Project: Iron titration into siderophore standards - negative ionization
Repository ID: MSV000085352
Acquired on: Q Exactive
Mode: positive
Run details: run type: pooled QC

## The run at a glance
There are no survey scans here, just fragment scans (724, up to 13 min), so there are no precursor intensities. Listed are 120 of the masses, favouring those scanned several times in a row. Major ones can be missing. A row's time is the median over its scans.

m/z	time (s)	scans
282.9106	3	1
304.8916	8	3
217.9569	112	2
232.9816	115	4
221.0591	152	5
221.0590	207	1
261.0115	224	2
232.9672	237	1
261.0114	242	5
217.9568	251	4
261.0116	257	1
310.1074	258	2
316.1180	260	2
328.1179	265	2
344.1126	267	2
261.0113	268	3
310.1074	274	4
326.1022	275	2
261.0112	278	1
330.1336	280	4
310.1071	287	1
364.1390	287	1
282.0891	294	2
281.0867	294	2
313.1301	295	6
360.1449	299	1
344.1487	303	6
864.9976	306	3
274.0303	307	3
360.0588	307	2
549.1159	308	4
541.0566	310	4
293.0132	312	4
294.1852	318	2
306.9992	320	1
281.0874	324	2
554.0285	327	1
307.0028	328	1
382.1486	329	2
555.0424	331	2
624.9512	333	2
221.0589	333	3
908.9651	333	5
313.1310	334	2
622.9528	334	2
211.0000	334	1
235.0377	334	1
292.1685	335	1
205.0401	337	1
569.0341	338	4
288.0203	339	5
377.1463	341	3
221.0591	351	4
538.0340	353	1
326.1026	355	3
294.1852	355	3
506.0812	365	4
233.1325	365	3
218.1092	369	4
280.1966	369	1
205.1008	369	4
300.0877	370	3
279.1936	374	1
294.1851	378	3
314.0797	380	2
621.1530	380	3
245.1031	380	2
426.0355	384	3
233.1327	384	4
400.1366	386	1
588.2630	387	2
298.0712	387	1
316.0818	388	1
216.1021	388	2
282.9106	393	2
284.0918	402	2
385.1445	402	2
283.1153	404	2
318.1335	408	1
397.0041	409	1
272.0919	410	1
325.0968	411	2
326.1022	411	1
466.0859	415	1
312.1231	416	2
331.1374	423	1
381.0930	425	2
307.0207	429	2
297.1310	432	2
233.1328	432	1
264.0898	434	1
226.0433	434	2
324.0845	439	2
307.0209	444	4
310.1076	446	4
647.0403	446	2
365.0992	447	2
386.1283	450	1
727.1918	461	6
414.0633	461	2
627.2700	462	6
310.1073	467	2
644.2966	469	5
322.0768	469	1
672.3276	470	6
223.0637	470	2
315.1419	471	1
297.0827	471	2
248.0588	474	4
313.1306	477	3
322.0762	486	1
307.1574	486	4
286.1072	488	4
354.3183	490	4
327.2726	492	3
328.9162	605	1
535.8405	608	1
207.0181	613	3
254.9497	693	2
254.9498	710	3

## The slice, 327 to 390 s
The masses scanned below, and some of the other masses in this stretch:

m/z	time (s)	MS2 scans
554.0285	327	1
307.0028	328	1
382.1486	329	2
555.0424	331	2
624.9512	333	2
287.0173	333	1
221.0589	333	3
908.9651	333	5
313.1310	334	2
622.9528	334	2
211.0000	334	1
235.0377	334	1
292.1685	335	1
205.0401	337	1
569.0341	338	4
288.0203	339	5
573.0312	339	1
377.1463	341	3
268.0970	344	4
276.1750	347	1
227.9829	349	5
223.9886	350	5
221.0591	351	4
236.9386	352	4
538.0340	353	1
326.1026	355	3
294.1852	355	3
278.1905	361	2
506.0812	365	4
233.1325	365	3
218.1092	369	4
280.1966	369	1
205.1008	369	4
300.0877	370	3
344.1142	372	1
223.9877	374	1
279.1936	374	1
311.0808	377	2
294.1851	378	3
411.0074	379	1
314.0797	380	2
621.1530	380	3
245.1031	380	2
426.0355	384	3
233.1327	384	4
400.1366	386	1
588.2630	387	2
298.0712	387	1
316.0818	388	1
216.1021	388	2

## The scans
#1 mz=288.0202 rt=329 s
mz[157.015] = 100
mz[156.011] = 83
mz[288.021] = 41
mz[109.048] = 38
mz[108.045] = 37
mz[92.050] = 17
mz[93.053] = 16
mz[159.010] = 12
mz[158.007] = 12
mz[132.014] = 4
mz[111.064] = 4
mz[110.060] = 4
Composition C10H11ClN3O3S+; not identified further. Estimated probability 0.92.
Assigned peaks: 92.050 = C6H6N+; 108.045 = C6H6NO+; 156.011 = C6H6NO2S+; 288.021 = C10H11ClN3O3S+ precursor

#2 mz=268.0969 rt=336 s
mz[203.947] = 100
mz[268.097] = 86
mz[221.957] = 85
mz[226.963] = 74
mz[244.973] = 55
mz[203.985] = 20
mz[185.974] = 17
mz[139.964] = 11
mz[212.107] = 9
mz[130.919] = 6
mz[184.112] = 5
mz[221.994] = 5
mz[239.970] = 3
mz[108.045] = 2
Likely iron adduct ion: FeC10H23NO2Na+. Estimated probability 0.50.

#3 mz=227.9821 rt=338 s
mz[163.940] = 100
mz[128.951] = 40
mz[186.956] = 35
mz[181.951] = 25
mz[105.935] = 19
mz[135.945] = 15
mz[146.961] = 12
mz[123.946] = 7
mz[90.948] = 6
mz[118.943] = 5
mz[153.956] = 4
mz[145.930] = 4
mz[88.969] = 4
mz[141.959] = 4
Reads as inorganic or metal-containing ion. Estimated probability 0.80.

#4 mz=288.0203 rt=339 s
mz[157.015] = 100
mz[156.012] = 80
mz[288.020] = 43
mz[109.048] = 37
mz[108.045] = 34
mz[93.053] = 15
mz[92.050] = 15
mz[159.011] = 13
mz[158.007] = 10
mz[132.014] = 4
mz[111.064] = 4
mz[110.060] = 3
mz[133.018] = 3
Composition C10H11ClN3O3S+; not identified further. Estimated probability 0.94.
Assigned peaks: 92.050 = C6H6N+; 108.045 = C6H6NO+; 156.012 = C6H6NO2S+; 159.011 = C6H7O3S+; 288.020 = C10H11ClN3O3S+ precursor

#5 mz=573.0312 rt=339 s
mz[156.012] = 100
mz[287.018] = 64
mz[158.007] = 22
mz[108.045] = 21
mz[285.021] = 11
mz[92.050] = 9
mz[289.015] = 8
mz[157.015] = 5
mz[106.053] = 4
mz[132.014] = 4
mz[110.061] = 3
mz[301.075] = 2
Possibly a dimer of the ion at 287.018.

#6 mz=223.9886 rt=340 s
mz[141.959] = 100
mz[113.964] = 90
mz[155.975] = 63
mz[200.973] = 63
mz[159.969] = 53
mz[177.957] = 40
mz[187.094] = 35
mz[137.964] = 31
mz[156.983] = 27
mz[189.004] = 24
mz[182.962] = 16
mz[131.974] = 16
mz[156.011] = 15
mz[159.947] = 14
Reads as inorganic or metal-containing ion. Estimated probability 0.80.

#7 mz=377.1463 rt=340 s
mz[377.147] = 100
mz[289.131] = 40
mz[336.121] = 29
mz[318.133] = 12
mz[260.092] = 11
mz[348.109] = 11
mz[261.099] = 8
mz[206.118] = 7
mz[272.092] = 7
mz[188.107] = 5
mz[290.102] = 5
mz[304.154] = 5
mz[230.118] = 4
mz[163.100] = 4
Reads as metal adduct ion. Estimated probability 0.53.

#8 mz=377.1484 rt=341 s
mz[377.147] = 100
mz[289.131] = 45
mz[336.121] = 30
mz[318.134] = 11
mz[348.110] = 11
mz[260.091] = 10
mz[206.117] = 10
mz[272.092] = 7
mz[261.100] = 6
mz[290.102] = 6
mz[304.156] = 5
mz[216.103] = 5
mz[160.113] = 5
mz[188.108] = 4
Reads as metal adduct ion. Estimated probability 0.53.

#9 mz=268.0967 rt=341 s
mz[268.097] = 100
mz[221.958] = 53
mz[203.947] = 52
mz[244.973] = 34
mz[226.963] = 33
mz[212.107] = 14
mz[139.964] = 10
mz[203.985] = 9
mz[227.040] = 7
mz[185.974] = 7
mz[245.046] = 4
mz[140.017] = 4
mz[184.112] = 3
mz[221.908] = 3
Likely iron adduct ion: FeC10H23NO2Na+. Estimated probability 0.50.

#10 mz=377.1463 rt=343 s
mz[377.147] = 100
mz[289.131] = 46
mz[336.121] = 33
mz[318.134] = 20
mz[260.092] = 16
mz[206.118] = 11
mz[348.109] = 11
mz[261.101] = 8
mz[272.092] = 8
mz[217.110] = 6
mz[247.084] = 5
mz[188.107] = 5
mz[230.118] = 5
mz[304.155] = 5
Reads as metal adduct ion. Estimated probability 0.53.

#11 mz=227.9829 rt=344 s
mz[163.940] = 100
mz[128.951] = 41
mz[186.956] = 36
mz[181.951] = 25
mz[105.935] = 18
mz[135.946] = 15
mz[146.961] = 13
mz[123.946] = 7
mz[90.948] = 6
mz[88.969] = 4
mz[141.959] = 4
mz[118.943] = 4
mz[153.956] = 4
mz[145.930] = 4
Reads as inorganic or metal-containing ion. Estimated probability 0.80.

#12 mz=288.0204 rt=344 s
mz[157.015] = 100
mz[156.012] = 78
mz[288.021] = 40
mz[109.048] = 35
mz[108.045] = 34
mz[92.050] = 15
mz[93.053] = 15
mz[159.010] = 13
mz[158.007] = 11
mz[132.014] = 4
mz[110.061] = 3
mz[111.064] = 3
Composition C10H11ClN3O3S+; not identified further. Estimated probability 0.94.
Assigned peaks: 92.050 = C6H6N+; 108.045 = C6H6NO+; 156.012 = C6H6NO2S+; 159.010 = C6H7O3S+; 288.021 = C10H11ClN3O3S+ precursor

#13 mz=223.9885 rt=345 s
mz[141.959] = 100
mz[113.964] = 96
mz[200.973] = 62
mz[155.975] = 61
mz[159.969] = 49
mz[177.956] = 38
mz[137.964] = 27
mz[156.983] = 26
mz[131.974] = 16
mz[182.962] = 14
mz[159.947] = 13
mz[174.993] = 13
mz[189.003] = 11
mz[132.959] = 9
Reads as inorganic or metal-containing ion. Estimated probability 0.80.

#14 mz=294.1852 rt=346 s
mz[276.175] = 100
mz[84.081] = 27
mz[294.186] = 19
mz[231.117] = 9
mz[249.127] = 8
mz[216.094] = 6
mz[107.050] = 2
C20H24NO+; most likely C20H23NO as [M+H]+. No structure assigned. Estimated probability 1.00. Class: Dibenzocycloheptenes.
Assigned peaks: 84.081 = C5H10N+; 231.117 = C18H15+; 249.127 = C18H17O+; 276.175 = C20H22N+; 294.186 = C20H24NO+ precursor

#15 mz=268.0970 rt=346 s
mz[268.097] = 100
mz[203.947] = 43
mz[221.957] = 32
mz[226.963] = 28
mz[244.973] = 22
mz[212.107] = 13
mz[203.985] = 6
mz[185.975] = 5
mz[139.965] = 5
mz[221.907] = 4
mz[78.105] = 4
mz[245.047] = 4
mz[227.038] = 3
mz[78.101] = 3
Likely iron adduct ion: FeC10H23NO2Na+. Estimated probability 0.50.

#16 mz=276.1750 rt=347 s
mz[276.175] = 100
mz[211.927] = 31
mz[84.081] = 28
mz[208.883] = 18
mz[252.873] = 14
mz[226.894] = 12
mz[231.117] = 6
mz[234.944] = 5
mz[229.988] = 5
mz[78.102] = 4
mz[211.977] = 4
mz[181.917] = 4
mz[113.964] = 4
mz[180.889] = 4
Composition C20H22N+; not identified further. This ion alone may not settle the call.

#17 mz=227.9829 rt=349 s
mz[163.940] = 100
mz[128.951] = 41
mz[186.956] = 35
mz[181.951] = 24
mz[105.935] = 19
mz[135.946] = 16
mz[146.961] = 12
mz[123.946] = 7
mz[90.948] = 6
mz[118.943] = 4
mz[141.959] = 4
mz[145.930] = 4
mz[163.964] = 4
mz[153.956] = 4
Reads as inorganic or metal-containing ion. Estimated probability 0.80.

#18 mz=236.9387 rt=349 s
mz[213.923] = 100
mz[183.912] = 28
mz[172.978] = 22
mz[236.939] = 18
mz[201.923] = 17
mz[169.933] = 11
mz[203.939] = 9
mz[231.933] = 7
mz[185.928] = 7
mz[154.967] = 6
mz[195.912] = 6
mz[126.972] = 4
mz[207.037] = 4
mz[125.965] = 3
Reads as inorganic or metal-containing ion. Estimated probability 0.80.

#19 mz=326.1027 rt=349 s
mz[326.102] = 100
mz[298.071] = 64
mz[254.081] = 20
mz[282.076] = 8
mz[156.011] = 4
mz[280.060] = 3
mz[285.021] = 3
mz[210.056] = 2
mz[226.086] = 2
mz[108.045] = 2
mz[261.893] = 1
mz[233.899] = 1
C18H16NO5+; most likely C18H15NO5 as [M+H]+. No structure assigned. Estimated probability 0.95.
Assigned peaks: 254.081 = C15H12NO3+; 280.060 = C16H10NO4+; 282.076 = C16H12NO4+; 298.071 = C16H12NO5+; 326.102 = C18H16NO5+ precursor

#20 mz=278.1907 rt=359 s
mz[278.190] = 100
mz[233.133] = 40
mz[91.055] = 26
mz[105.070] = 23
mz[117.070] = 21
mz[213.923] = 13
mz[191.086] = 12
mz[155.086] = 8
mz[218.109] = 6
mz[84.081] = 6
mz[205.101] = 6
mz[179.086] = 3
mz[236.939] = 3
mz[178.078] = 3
Neutral formula C20H23N ([M+H]+); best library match Amitriptyline, SMILES CN(C)CCC=C1c2ccccc2CCc2ccccc21. Class: Benzenoids / Dibenzocycloheptenes.
Assigned peaks: 84.081 = C5H10N+; 91.055 = C7H7+ benzyl/tropylium; 105.070 = C8H9+; 117.070 = C9H9+; 155.086 = C12H11+; 179.086 = C14H11+; 191.086 = C15H11+; 205.101 = C16H13+; 218.109 = C17H14+•; 233.133 = C18H17+; 278.190 = C20H24N+ precursor

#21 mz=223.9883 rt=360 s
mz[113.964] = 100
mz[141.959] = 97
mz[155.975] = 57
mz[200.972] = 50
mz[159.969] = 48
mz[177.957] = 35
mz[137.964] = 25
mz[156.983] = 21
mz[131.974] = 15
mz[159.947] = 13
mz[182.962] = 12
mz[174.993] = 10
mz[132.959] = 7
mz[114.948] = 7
Reads as inorganic or metal-containing ion. Estimated probability 0.80.

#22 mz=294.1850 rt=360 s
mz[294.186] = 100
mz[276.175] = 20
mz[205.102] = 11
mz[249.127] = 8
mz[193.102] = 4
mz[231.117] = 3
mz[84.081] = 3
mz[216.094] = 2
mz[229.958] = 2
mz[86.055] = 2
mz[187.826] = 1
Tentatively E-10-Hydroxyamitriptyline, CN(C)CCC=C1c2ccccc2CC(O)c2ccccc21 (C20H23NO, [M+H]+). Estimated probability 0.56. Class: Dibenzocycloheptenes.
Structure candidates for C20H23NO [M+H]+, most likely first: E-10-Hydroxyamitriptyline, CN(C)CCC=C1c2ccccc2CC(O)c2ccccc21 (0.56); CN(C)CCCC1(O)C=c2ccccc2=Cc2ccccc21 (0.10); other (0.34)
Assigned peaks: 84.081 = C5H10N+; 193.102 = C15H13+; 205.102 = C16H13+; 216.094 = C17H12+•; 231.117 = C18H15+; 249.127 = C18H17O+; 276.175 = C20H22N+; 294.186 = C20H24NO+ precursor

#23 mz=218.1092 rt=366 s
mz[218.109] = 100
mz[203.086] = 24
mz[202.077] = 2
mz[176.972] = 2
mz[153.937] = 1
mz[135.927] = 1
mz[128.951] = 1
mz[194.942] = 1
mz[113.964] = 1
Candidate ion formulas, none certain: C12H13FN3+, score 0.38.

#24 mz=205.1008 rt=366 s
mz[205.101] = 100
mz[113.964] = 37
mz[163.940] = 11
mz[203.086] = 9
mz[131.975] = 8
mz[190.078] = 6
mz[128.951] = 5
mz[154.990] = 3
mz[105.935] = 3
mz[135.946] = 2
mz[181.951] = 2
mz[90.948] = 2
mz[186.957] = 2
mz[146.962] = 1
Composition C16H13+; not identified further. May be an in-source fragment.

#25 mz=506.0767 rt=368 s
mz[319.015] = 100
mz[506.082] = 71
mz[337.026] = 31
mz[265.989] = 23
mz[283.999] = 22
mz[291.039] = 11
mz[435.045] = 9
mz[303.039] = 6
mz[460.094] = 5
Candidate ion formulas, none certain: C15H22N3NaO13P+, score 0.19.

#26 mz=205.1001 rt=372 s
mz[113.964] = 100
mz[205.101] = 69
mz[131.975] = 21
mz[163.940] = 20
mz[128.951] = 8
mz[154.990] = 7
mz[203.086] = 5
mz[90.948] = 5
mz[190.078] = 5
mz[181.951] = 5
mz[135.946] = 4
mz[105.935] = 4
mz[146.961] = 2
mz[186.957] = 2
Reads as inorganic or metal-containing ion. Estimated probability 0.80.

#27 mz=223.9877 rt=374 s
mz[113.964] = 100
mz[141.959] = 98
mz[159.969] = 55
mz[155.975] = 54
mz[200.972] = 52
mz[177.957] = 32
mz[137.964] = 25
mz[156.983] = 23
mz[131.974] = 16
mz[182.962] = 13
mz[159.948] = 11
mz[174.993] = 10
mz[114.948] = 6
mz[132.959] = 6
Reads as inorganic or metal-containing ion. Estimated probability 0.80.

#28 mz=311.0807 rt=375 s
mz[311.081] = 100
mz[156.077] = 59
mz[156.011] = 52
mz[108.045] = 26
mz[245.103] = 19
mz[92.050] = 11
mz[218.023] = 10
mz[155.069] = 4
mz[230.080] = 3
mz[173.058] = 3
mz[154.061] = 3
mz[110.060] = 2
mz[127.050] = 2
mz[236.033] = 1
Level 2: Sulfadimethoxine | C12H14N4O4S | [M+H]+ | COc1cc(NS(=O)(=O)c2ccc(N)cc2)nc(OC)n1. (Benzenoids / Benzene and substituted derivatives).
Assigned peaks: 92.050 = C6H6N+; 108.045 = C6H6NO+; 110.060 = C6H8NO+; 127.050 = C5H7N2O2+; 154.061 = C6H8N3O2+; 156.011 = C6H6NO2S+; 156.077 = C6H10N3O2+; 218.023 = C6H8N3O4S+; 245.103 = C12H13N4O2+; 311.081 = C12H15N4O4S+ precursor

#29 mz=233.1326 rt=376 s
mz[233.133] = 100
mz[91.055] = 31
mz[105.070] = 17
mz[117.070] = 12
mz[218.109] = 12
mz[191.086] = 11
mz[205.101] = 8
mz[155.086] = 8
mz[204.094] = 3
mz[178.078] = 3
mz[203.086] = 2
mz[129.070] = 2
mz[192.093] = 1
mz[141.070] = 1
Composition C18H17+; not identified further. May be an in-source fragment. Estimated probability 1.00.
Assigned peaks: 91.055 = C7H7+; 105.070 = C8H9+; 117.070 = C9H9+; 129.070 = C10H9+; 155.086 = C12H11+; 191.086 = C15H11+; 203.086 = C16H11+; 204.094 = C16H12+•; 205.101 = C16H13+; 218.109 = C17H14+•; 233.133 = C18H17+ precursor

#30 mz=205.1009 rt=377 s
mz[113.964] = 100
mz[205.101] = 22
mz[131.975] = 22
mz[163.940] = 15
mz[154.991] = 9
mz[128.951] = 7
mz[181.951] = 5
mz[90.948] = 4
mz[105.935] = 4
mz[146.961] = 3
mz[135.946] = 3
Composition C16H13+; not identified further. May be an in-source fragment. Much of the strong signal is not assigned to this ion.

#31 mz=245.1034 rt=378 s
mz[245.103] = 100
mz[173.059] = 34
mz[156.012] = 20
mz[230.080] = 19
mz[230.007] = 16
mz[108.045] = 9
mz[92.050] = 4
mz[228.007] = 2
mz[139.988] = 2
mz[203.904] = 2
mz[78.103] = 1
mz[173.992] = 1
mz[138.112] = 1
Unassigned.

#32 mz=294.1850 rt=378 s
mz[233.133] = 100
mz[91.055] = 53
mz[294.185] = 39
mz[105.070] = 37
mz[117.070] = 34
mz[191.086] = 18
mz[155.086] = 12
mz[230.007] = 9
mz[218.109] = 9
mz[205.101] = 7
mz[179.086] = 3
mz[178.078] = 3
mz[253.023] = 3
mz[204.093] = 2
Composition C20H24NO+; not identified further. Estimated probability 1.00. Class: Dibenzocycloheptenes.
Assigned peaks: 91.055 = C7H7+; 105.070 = C8H9+; 117.070 = C9H9+; 155.086 = C12H11+; 191.086 = C15H11+; 205.101 = C16H13+; 233.133 = C18H17+; 294.185 = C20H24NO+ precursor

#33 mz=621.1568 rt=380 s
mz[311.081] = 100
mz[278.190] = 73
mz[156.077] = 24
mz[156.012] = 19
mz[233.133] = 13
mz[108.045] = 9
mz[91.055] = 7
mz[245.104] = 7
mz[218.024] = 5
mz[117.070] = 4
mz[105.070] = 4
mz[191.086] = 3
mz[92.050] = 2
Composition C24H29N8O8S2+; not identified further. This scan alone may not settle the call. Estimated probability 0.96.
Assigned peaks: 91.055 = C7H7+; 105.070 = C8H9+; 108.045 = C6H6NO+; 117.070 = C9H9+; 156.012 = C6H6NO2S+; 156.077 = C6H10N3O2+

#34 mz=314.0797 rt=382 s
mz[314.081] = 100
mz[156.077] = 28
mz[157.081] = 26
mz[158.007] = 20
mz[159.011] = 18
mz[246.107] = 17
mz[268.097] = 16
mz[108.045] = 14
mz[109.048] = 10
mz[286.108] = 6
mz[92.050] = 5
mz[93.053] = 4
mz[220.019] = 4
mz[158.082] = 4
Unknown.

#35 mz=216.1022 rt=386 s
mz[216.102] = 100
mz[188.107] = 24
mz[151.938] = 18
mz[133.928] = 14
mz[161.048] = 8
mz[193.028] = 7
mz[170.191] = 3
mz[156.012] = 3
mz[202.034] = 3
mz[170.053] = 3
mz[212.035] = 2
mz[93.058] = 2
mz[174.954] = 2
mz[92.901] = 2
Tentative composition C13H14NO2+. This spectrum alone may not be enough to confirm it.

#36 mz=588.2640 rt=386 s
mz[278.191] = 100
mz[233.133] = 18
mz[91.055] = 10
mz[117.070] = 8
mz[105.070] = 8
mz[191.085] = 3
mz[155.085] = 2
Candidate ion formulas, none certain: C27H42NO13+, score 0.43.

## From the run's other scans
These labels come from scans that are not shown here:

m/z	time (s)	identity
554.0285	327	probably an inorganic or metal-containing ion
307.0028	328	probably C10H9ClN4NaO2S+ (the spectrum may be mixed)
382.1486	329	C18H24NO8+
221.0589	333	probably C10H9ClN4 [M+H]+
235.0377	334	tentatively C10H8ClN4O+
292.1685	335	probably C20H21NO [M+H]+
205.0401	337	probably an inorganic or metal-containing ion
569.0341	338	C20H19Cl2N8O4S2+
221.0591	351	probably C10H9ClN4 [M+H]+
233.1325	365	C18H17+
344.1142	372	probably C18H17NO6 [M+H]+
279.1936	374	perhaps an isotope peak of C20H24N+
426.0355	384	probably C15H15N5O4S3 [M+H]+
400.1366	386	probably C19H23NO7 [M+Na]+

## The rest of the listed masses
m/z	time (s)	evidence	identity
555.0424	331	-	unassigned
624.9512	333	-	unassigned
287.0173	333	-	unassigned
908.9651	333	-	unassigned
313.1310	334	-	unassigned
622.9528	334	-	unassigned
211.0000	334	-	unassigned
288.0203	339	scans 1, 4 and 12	C10H11ClN3O3S+
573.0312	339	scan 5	unassigned
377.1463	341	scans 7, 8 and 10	probably a metal adduct ion
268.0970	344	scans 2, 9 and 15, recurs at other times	probably an iron adduct ion (perhaps background, or a peak's tail)
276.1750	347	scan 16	probably C20H22N+
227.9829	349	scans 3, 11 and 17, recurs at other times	probably an inorganic or metal-containing ion (perhaps background, or a peak's tail)
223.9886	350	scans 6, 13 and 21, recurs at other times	probably an inorganic or metal-containing ion (perhaps background, or a peak's tail)
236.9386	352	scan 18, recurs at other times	probably an inorganic or metal-containing ion (perhaps background, or a peak's tail)
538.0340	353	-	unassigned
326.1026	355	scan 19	probably C18H15NO5 [M+H]+
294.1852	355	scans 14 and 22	tentatively E-10-Hydroxyamitriptyline, C20H23NO [M+H]+
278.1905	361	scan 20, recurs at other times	putatively Amitriptyline, C20H23N [M+H]+ (perhaps background, or a peak's tail)
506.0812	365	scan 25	unassigned
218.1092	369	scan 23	unassigned
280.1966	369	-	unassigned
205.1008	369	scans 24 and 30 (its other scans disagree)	probably C16H13+
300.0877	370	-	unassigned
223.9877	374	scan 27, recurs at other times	probably an inorganic or metal-containing ion (perhaps background, or a peak's tail)
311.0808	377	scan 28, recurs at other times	putatively Sulfadimethoxine, C12H14N4O4S [M+H]+, often an added standard (perhaps background, or a peak's tail)
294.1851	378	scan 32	C20H24NO+
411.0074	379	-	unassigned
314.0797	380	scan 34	unassigned
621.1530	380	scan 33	probably C24H29N8O8S2+
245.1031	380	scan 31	unassigned
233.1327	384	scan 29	C18H17+
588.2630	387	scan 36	unassigned
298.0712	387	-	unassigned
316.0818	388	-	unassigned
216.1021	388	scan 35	tentatively C13H14NO2+